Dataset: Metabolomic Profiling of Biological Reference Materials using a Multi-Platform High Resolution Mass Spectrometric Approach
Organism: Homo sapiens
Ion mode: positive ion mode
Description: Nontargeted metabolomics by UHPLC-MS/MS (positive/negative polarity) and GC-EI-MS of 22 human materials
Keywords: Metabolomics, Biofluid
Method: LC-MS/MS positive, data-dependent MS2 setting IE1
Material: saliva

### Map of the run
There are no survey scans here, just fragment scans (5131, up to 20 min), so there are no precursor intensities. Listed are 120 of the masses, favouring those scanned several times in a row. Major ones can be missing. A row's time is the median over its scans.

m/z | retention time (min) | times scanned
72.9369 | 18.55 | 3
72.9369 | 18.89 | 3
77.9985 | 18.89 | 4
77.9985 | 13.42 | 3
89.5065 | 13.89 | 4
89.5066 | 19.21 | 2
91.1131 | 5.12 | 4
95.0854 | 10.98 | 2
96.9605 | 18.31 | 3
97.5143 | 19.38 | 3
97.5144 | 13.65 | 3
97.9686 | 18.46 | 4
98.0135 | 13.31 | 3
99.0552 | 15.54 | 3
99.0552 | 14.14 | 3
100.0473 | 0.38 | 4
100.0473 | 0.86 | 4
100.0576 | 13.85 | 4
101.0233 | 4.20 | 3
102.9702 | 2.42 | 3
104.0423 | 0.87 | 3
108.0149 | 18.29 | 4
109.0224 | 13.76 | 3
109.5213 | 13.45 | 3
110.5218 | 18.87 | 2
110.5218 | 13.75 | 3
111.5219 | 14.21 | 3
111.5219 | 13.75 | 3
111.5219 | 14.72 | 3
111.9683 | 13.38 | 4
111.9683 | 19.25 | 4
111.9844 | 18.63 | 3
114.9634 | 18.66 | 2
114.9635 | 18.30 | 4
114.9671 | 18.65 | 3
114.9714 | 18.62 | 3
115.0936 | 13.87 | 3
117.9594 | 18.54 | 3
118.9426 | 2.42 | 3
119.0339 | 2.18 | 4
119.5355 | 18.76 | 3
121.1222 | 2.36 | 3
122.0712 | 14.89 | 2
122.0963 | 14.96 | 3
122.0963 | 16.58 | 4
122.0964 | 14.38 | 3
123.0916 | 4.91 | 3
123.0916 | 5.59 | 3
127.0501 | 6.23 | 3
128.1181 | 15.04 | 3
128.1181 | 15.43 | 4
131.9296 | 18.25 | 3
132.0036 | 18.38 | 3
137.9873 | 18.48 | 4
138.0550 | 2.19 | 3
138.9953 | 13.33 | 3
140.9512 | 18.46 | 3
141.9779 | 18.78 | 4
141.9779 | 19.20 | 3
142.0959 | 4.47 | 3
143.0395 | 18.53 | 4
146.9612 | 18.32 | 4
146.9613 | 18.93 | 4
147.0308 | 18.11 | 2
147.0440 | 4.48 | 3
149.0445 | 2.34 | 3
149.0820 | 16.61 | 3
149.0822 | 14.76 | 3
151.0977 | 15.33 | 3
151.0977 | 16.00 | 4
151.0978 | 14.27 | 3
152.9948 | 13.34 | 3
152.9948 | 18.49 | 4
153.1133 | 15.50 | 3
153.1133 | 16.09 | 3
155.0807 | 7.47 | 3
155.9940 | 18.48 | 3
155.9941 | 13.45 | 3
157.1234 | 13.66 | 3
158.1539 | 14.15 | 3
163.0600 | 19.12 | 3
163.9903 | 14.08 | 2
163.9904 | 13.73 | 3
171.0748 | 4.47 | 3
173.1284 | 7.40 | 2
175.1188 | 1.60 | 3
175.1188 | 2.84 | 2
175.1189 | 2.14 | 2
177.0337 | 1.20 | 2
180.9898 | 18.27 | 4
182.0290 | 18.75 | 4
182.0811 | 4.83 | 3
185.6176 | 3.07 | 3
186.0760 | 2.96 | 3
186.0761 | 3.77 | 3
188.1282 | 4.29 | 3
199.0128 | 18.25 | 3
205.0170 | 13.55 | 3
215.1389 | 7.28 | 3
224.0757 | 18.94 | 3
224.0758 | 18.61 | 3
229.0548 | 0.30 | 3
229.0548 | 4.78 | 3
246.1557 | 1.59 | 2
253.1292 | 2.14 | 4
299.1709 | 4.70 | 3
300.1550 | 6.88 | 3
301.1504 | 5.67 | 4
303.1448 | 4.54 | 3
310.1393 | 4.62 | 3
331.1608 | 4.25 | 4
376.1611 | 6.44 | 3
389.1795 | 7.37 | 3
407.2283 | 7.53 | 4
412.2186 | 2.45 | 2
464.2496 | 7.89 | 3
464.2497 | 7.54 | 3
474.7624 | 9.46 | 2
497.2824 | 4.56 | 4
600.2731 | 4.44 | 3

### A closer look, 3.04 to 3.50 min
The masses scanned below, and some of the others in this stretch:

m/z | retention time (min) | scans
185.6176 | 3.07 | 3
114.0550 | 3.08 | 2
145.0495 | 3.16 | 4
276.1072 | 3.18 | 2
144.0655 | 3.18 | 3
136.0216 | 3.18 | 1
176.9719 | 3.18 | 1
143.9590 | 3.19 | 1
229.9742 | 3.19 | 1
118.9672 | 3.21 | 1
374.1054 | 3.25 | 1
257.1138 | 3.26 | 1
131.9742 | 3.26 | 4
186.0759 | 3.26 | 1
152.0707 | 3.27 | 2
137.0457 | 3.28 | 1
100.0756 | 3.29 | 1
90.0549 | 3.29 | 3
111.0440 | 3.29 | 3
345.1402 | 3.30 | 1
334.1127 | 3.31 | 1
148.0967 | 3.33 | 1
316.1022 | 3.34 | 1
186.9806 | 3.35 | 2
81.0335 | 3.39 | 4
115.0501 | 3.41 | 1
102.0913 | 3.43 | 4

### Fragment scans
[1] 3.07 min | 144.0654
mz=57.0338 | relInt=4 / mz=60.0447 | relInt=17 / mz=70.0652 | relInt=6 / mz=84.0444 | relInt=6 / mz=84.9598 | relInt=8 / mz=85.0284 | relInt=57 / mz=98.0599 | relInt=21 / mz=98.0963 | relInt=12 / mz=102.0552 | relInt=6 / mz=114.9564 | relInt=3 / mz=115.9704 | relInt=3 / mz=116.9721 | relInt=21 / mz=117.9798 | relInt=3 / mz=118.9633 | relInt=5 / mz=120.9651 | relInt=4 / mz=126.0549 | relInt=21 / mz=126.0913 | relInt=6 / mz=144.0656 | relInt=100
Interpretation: The ion is C6H10NO3+. Estimated probability 0.98.
Assigned peaks:
  57.0338 = C3H5O+
  60.0447 = C2H6NO+
  70.0652 = C4H8N+
  84.0444 = C4H6NO+
  85.0284 = C4H5O2+
  98.0599 = C5H8NO+
  102.0552 = C4H8NO2+
  126.0549 = C6H8NO2+
  144.0656 = precursor

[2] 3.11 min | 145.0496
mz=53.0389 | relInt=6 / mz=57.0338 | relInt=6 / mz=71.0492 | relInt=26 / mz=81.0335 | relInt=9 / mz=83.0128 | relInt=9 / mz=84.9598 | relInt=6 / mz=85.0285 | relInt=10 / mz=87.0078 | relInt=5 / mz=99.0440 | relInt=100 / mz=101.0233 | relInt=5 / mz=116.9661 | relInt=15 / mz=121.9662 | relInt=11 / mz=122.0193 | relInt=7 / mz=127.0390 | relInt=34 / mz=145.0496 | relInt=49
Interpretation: The ion is C6H9O4+. Estimated probability 1.00.
Assigned peaks:
  53.0389 = C4H5+
  57.0338 = C3H5O+
  71.0492 = C4H7O+
  81.0335 = C5H5O+
  83.0128 = C4H3O2+
  85.0285 = C4H5O2+
  87.0078 = C3H3O3+
  99.0440 = C5H7O2+
  101.0233 = C4H5O3+
  127.0390 = C6H7O3+
  145.0496 = precursor

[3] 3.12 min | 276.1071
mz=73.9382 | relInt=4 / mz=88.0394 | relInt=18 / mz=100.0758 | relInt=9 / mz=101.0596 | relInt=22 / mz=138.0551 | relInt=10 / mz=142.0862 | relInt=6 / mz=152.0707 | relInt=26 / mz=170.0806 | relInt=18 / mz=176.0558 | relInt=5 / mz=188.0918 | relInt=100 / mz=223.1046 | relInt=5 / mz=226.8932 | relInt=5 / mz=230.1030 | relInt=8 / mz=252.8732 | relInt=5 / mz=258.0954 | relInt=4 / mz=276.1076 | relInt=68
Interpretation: The ion is C11H18NO7+. Estimated probability 0.99. Likely class: Carboxylic acids and derivatives.
Assigned peaks:
  88.0394 = C3H6NO2+
  100.0758 = C5H10NO+
  101.0596 = C5H9O2+
  138.0551 = C7H8NO2+
  142.0862 = C7H12NO2+
  152.0707 = C8H10NO2+
  170.0806 = C8H12NO3+
  176.0558 = C6H10NO5+
  188.0918 = C8H14NO4+
  230.1030 = C10H16NO5+
  276.1076 = precursor

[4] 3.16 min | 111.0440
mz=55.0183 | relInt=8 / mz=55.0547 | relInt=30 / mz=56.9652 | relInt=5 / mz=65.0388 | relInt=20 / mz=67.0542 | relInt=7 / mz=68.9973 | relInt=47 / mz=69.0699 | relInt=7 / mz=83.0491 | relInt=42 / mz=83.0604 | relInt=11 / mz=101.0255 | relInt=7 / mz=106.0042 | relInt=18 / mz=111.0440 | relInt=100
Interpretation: The ion is C6H7O2+. Estimated probability 1.00.
Assigned peaks:
  55.0183 = C3H3O+
  55.0547 = C4H7+
  65.0388 = C5H5+
  67.0542 = C5H7+
  68.9973 = C3HO2+
  83.0491 = C5H7O+
  111.0440 = precursor

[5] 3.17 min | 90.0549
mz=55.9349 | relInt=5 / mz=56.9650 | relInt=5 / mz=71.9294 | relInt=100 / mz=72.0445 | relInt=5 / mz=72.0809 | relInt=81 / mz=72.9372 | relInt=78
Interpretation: Ion formula probably C3H8NO2+. Some main peaks are unassigned, so the spectrum may be mixed.

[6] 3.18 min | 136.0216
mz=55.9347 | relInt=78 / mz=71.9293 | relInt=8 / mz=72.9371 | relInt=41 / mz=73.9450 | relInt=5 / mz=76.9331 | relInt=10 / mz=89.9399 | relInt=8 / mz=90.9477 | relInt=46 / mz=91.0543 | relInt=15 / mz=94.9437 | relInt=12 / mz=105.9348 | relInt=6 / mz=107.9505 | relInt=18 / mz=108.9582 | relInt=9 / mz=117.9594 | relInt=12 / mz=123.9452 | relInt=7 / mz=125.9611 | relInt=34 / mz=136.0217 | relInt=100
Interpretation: Reads as inorganic or metal-containing ion. Estimated probability 0.80.

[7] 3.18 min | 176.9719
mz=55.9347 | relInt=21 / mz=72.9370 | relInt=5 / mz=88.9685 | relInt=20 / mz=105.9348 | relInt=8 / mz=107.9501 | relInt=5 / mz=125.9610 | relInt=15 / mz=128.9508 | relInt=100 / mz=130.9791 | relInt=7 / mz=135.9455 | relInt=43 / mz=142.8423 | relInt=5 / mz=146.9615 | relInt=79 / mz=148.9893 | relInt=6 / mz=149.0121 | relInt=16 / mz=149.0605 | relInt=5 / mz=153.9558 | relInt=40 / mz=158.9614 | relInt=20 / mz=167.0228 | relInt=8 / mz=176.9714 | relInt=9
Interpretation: Reads as inorganic or metal-containing ion. Estimated probability 0.80.

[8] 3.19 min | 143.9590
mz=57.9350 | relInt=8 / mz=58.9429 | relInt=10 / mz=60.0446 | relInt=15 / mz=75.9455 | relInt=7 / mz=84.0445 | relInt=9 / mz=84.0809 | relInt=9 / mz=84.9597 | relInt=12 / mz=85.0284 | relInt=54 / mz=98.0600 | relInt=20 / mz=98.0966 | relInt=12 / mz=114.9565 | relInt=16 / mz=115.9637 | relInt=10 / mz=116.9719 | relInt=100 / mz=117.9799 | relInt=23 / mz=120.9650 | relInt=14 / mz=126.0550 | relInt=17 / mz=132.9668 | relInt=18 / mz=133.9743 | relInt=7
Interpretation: Reads as inorganic or metal-containing ion. Estimated probability 0.80.

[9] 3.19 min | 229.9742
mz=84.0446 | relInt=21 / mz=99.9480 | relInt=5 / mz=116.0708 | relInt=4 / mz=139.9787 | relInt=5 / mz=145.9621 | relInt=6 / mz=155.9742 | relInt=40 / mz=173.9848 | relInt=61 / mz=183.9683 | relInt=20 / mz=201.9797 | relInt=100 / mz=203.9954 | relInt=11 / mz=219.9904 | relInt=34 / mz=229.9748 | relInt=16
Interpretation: Reads as inorganic or metal-containing ion. Estimated probability 0.80.

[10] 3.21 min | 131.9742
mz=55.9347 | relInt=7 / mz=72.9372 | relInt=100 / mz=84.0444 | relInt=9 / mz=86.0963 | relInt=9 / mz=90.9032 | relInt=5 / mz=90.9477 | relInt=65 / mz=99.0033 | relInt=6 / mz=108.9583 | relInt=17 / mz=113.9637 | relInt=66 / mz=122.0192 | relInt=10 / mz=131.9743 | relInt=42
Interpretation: Reads as inorganic or metal-containing ion. Estimated probability 0.80.

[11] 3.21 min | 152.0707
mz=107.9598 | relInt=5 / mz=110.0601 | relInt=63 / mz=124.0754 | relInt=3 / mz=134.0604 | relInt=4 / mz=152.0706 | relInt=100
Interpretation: The ion is C8H10NO2+. Estimated probability 1.00.
Assigned peaks:
  110.0601 = C6H8NO+
  124.0754 = C7H10NO+
  134.0604 = C8H8NO+
  152.0706 = precursor

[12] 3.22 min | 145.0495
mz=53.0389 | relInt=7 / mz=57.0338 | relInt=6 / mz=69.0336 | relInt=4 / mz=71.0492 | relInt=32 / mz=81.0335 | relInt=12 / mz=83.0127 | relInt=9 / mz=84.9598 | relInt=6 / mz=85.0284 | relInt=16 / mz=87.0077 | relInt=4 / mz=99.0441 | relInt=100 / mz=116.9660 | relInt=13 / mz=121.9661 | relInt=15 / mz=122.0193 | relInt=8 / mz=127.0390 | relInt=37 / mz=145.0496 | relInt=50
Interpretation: The ion is C6H9O4+. Estimated probability 1.00.
Assigned peaks:
  53.0389 = C4H5+
  57.0338 = C3H5O+
  69.0336 = C4H5O+
  71.0492 = C4H7O+
  81.0335 = C5H5O+
  83.0127 = C4H3O2+
  85.0284 = C4H5O2+
  87.0077 = C3H3O3+
  99.0441 = C5H7O2+
  127.0390 = C6H7O3+
  145.0496 = precursor

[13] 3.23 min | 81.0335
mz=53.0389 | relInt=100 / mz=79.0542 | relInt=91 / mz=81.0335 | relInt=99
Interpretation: The ion is C5H5O+. Estimated probability 0.97.
Assigned peaks:
  53.0389 = C4H5+
  81.0335 = precursor

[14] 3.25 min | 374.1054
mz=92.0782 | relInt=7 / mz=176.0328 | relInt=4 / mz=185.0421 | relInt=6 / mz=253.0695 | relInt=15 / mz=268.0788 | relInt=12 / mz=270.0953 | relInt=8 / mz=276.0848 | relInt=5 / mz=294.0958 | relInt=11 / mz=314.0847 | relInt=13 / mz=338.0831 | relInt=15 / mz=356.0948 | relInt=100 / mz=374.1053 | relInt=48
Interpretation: Ion C13H21NNaO10+, likely [M+Na]+ of C13H21NO10; structure open. Estimated probability 0.96. Likely class: Organooxygen compounds.
Assigned peaks:
  185.0421 = C6H10NaO5+
  268.0788 = C10H15NNaO6+
  270.0953 = C10H17NNaO6+
  294.0958 = C12H17NNaO6+
  314.0847 = C11H17NNaO8+
  356.0948 = C13H19NNaO9+
  374.1053 = precursor

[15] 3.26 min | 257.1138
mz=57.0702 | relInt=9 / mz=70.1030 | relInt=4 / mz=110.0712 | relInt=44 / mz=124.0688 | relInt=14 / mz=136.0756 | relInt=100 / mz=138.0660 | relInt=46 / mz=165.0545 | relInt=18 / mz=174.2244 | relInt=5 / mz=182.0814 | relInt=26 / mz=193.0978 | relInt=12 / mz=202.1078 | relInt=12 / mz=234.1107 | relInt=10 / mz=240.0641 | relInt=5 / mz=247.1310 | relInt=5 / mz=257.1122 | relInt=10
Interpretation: Ion formula probably C11H17N2O5+. Estimated probability 0.77. Likely class: Carboxylic acids and derivatives.
Assigned peaks:
  57.0702 = C4H9+
  136.0756 = C8H10NO+
  165.0545 = C9H9O3+
  182.0814 = C9H12NO3+
  193.0978 = C10H13N2O2+
  202.1078 = C9H16NO4+
  257.1122 = precursor
Ranked candidates for C11H13NO5 [M+NH4]+:
  O=C(CO)NC(Cc1ccc(O)cc1)C(=O)O: 26%
  not listed: 74%

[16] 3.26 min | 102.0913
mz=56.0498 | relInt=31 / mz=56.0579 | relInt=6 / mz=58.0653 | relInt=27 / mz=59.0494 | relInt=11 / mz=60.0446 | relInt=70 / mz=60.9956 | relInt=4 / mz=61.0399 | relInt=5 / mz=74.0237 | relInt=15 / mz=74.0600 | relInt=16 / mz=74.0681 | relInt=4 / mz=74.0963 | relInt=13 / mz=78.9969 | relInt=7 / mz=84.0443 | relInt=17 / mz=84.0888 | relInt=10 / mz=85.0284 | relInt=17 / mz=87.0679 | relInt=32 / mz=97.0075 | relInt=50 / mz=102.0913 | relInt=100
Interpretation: The ion is C5H12NO+. Estimated probability 1.00.
Assigned peaks:
  56.0498 = C3H6N+
  58.0653 = C3H8N+
  59.0494 = C3H7O+
  60.0446 = C2H6NO+
  74.0600 = C3H8NO+
  74.0963 = C4H12N+
  102.0913 = precursor

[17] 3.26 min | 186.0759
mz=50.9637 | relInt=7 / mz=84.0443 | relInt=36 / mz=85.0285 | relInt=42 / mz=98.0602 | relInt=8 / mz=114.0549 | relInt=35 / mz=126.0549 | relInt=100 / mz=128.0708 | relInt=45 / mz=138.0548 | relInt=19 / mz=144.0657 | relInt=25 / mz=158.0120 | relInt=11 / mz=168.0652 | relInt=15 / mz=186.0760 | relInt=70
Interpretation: The ion is C8H12NO4+. Estimated probability 1.00.
Assigned peaks:
  84.0443 = C4H6NO+
  85.0285 = C4H5O2+
  98.0602 = C5H8NO+
  114.0549 = C5H8NO2+
  126.0549 = C6H8NO2+
  128.0708 = C6H10NO2+
  138.0548 = C7H8NO2+
  144.0657 = C6H10NO3+
  168.0652 = C8H10NO3+
  186.0760 = precursor
Ranked candidates for C8H13NO5 [M+H-H2O]+:
  CC1=NC2C(O1)OC(CO)C(O)C2O: 11%
  2-Acetamidoglucal, CC(=O)NC1=COC(CO)C(O)C1O: 4%
  CC(=O)NC1C2OCC(O2)C(O)C1O: 4%
  not listed: 81%

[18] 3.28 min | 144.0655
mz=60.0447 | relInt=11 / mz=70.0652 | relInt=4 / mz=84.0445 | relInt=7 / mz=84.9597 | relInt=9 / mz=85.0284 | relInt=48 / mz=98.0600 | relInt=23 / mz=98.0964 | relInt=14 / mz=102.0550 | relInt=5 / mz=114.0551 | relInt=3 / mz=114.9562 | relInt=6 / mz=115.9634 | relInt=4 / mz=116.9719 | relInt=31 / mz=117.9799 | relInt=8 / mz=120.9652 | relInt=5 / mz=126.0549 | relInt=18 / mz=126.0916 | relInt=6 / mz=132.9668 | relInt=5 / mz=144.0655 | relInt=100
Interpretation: The ion is C6H10NO3+. Estimated probability 0.98.
Assigned peaks:
  60.0447 = C2H6NO+
  70.0652 = C4H8N+
  84.0445 = C4H6NO+
  85.0284 = C4H5O2+
  98.0600 = C5H8NO+
  102.0550 = C4H8NO2+
  114.0551 = C5H8NO2+
  126.0549 = C6H8NO2+
  144.0655 = precursor

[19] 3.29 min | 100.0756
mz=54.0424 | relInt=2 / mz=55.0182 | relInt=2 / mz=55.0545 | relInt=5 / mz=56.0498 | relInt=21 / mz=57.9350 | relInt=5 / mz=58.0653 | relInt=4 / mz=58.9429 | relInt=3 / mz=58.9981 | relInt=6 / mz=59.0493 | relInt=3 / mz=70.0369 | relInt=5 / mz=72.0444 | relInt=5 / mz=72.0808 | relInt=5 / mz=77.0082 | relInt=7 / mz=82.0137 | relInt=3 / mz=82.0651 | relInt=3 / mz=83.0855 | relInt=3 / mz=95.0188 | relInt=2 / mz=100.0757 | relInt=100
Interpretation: The ion is C5H10NO+. Estimated probability 1.00.
Assigned peaks:
  55.0182 = C3H3O+
  55.0545 = C4H7+
  56.0498 = C3H6N+
  58.0653 = C3H8N+
  59.0493 = C3H7O+
  72.0444 = C3H6NO+
  72.0808 = C4H10N+
  82.0651 = C5H8N+
  100.0757 = precursor

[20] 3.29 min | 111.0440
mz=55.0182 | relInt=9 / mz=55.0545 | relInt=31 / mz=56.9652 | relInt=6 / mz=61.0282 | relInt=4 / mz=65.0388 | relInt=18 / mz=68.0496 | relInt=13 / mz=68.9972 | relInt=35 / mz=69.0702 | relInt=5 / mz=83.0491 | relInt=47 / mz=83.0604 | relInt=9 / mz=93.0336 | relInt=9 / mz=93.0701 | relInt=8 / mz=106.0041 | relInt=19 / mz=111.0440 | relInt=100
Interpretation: The ion is C6H7O2+. Estimated probability 1.00.
Assigned peaks:
  55.0182 = C3H3O+
  55.0545 = C4H7+
  61.0282 = C2H5O2+
  65.0388 = C5H5+
  68.9972 = C3HO2+
  83.0491 = C5H7O+
  93.0336 = C6H5O+
  111.0440 = precursor
Ranked candidates for C6H6O2 [M+H]+:
  Resorcinol, Oc1cccc(O)c1: 33%
  Hydroquinone, Oc1ccc(O)cc1: 5%
  not listed: 62%

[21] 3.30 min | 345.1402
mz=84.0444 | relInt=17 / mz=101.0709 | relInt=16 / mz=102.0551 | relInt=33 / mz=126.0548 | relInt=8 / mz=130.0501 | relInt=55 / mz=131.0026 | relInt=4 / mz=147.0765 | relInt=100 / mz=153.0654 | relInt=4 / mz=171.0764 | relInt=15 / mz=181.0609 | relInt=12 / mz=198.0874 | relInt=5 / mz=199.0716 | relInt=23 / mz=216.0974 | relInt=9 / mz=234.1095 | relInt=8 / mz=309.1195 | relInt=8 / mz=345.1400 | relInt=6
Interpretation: Ion C13H21N4O7+, likely [M+H]+ of C13H20N4O7; structure open. Estimated probability 0.93. Likely class: Polypeptides.
Assigned peaks:
  84.0444 = C4H6NO+
  101.0709 = C4H9N2O+
  102.0551 = C4H8NO2+
  126.0548 = C6H8NO2+
  130.0501 = C5H8NO3+
  147.0765 = C5H11N2O3+
  153.0654 = C7H9N2O2+
  171.0764 = C7H11N2O3+
  181.0609 = C8H9N2O3+
  198.0874 = C8H12N3O3+
  199.0716 = C8H11N2O4+
  216.0974 = C8H14N3O4+
  309.1195 = C13H17N4O5+
  345.1400 = precursor
Ranked candidates:
  Glu-Ser-Gln, NC(=O)CCC(NC(=O)C(CO)NC(=O)C(N)CCC(=O)O)C(=O)O as [M+H-H2O]+: 17%
  NC(=O)CCC(NC(=O)C(CO)NC(=O)C1CCC(=O)N1)C(=O)O as [M+H]+ (in silico): 12%
  not listed: 71%

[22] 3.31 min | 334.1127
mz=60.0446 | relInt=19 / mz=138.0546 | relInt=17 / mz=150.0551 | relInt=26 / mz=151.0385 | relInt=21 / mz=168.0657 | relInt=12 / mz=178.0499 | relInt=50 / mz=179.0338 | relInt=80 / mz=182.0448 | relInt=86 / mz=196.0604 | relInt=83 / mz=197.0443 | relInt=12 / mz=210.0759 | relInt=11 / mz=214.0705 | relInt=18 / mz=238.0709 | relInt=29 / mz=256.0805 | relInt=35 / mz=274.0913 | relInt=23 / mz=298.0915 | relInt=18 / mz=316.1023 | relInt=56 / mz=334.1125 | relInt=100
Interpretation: The ion is C13H20NO9+. Estimated probability 1.00.
Assigned peaks:
  60.0446 = C2H6NO+
  138.0546 = C7H8NO2+
  150.0551 = C8H8NO2+
  151.0385 = C8H7O3+
  168.0657 = C8H10NO3+
  178.0499 = C9H8NO3+
  179.0338 = C9H7O4+
  182.0448 = C8H8NO4+
  196.0604 = C9H10NO4+
  197.0443 = C9H9O5+
  210.0759 = C10H12NO4+
  214.0705 = C9H12NO5+
  238.0709 = C11H12NO5+
  274.0913 = C11H16NO7+
  298.0915 = C13H16NO7+
  316.1023 = C13H18NO8+
  334.1125 = precursor
Ranked candidates:
  5-N-Acetyl-9-O-acetyl-2-deoxy-2,3-didehydro-neuraminic acid, CC(=O)NC1C(O)C=C(C(=O)O)OC1C(O)C(O)COC(C)=O as [M+H]+: 15%
  N-Acetyl-9-O-acetylneuraminic acid, CC(=O)NC1C(O)CC(O)(C(=O)O)OC1C(O)C(O)COC(C)=O as [M+H-H2O]+: 10%
  CC(=O)NC1C(O)CC2(OC(C)=O)OC1C(C(O)CO)OC2=O as [M+H]+: 5%
  CC(=O)NC1C(O)CC2(O)OC1C(C(O)COC(C)=O)OC2=O as [M+H]+: 3%
  not listed: 67%

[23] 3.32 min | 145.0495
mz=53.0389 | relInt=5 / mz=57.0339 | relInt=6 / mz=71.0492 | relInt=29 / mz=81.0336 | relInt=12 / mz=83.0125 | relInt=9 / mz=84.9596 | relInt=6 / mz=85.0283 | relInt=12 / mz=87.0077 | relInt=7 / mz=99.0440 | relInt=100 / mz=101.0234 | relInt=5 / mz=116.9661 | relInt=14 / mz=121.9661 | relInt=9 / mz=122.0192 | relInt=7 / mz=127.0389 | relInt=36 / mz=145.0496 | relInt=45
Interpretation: The ion is C6H9O4+. Estimated probability 1.00.
Assigned peaks:
  53.0389 = C4H5+
  57.0339 = C3H5O+
  71.0492 = C4H7O+
  81.0336 = C5H5O+
  83.0125 = C4H3O2+
  85.0283 = C4H5O2+
  87.0077 = C3H3O3+
  99.0440 = C5H7O2+
  101.0234 = C4H5O3+
  127.0389 = C6H7O3+
  145.0496 = precursor

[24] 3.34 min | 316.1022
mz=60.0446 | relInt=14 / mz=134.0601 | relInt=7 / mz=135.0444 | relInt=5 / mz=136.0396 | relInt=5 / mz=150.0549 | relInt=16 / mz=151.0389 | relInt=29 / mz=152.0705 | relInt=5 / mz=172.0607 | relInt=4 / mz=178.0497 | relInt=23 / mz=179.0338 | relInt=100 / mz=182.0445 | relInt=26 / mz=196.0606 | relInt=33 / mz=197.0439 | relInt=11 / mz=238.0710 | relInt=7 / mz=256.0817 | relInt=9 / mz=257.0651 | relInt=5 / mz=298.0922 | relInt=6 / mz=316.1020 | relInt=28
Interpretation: The ion is C13H18NO8+. Estimated probability 1.00.
Assigned peaks:
  60.0446 = C2H6NO+
  134.0601 = C8H8NO+
  135.0444 = C8H7O2+
  136.0396 = C7H6NO2+
  150.0549 = C8H8NO2+
  151.0389 = C8H7O3+
  152.0705 = C8H10NO2+
  172.0607 = C7H10NO4+
  178.0497 = C9H8NO3+
  179.0338 = C9H7O4+
  182.0445 = C8H8NO4+
  196.0606 = C9H10NO4+
  197.0439 = C9H9O5+
  238.0710 = C11H12NO5+
  256.0817 = C11H14NO6+
  257.0651 = C11H13O7+
  298.0922 = C13H16NO7+
  316.1020 = precursor

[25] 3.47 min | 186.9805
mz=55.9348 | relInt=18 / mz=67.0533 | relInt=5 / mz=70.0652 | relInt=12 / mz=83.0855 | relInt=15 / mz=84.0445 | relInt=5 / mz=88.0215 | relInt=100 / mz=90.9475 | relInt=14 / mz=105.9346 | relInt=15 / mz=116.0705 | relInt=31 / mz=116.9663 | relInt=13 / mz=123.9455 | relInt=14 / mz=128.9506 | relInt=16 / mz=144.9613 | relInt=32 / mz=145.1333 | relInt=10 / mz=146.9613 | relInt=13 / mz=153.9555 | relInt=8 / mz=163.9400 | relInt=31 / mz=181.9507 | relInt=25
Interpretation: Reads as inorganic or metal-containing ion. Estimated probability 0.80.

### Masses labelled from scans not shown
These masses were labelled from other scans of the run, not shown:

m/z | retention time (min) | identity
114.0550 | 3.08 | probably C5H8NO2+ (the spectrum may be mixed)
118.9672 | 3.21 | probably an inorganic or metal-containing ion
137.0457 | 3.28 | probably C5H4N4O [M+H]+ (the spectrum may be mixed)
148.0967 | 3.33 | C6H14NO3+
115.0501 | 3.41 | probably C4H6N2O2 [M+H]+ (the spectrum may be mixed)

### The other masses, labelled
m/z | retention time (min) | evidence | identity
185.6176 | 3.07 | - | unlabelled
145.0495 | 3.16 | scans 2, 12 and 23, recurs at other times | C6H9O4+ (perhaps background, or a peak's tail)
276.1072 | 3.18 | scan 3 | C11H18NO7+
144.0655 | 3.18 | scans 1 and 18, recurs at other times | C6H10NO3+ (perhaps background, or a peak's tail)
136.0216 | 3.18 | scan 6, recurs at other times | probably an inorganic or metal-containing ion (perhaps background, or a peak's tail)
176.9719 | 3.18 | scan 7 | probably an inorganic or metal-containing ion
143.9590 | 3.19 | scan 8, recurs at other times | probably an inorganic or metal-containing ion (perhaps background, or a peak's tail)
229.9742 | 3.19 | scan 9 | probably an inorganic or metal-containing ion
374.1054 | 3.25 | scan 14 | probably C13H21NO10 [M+Na]+
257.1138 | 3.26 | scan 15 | tentatively C11H17N2O5+
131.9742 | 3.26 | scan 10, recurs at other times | probably an inorganic or metal-containing ion (perhaps background, or a peak's tail)
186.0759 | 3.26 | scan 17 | C8H12NO4+
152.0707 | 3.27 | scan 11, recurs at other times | C8H10NO2+ (perhaps background, or a peak's tail)
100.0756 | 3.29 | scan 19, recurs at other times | C5H10NO+ (perhaps background, or a peak's tail)
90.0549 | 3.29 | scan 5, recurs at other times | tentatively C3H8NO2+ (the spectrum may be mixed) (perhaps background, or a peak's tail)
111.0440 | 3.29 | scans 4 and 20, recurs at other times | C6H7O2+ (perhaps background, or a peak's tail)
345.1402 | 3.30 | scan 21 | probably C13H20N4O7 [M+H]+
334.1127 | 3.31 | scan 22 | C13H20NO9+
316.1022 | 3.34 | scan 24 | C13H18NO8+
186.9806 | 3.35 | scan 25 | probably an inorganic or metal-containing ion
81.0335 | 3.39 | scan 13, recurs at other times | C5H5O+ (perhaps background, or a peak's tail)
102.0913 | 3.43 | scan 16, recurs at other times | C5H12NO+ (perhaps background, or a peak's tail)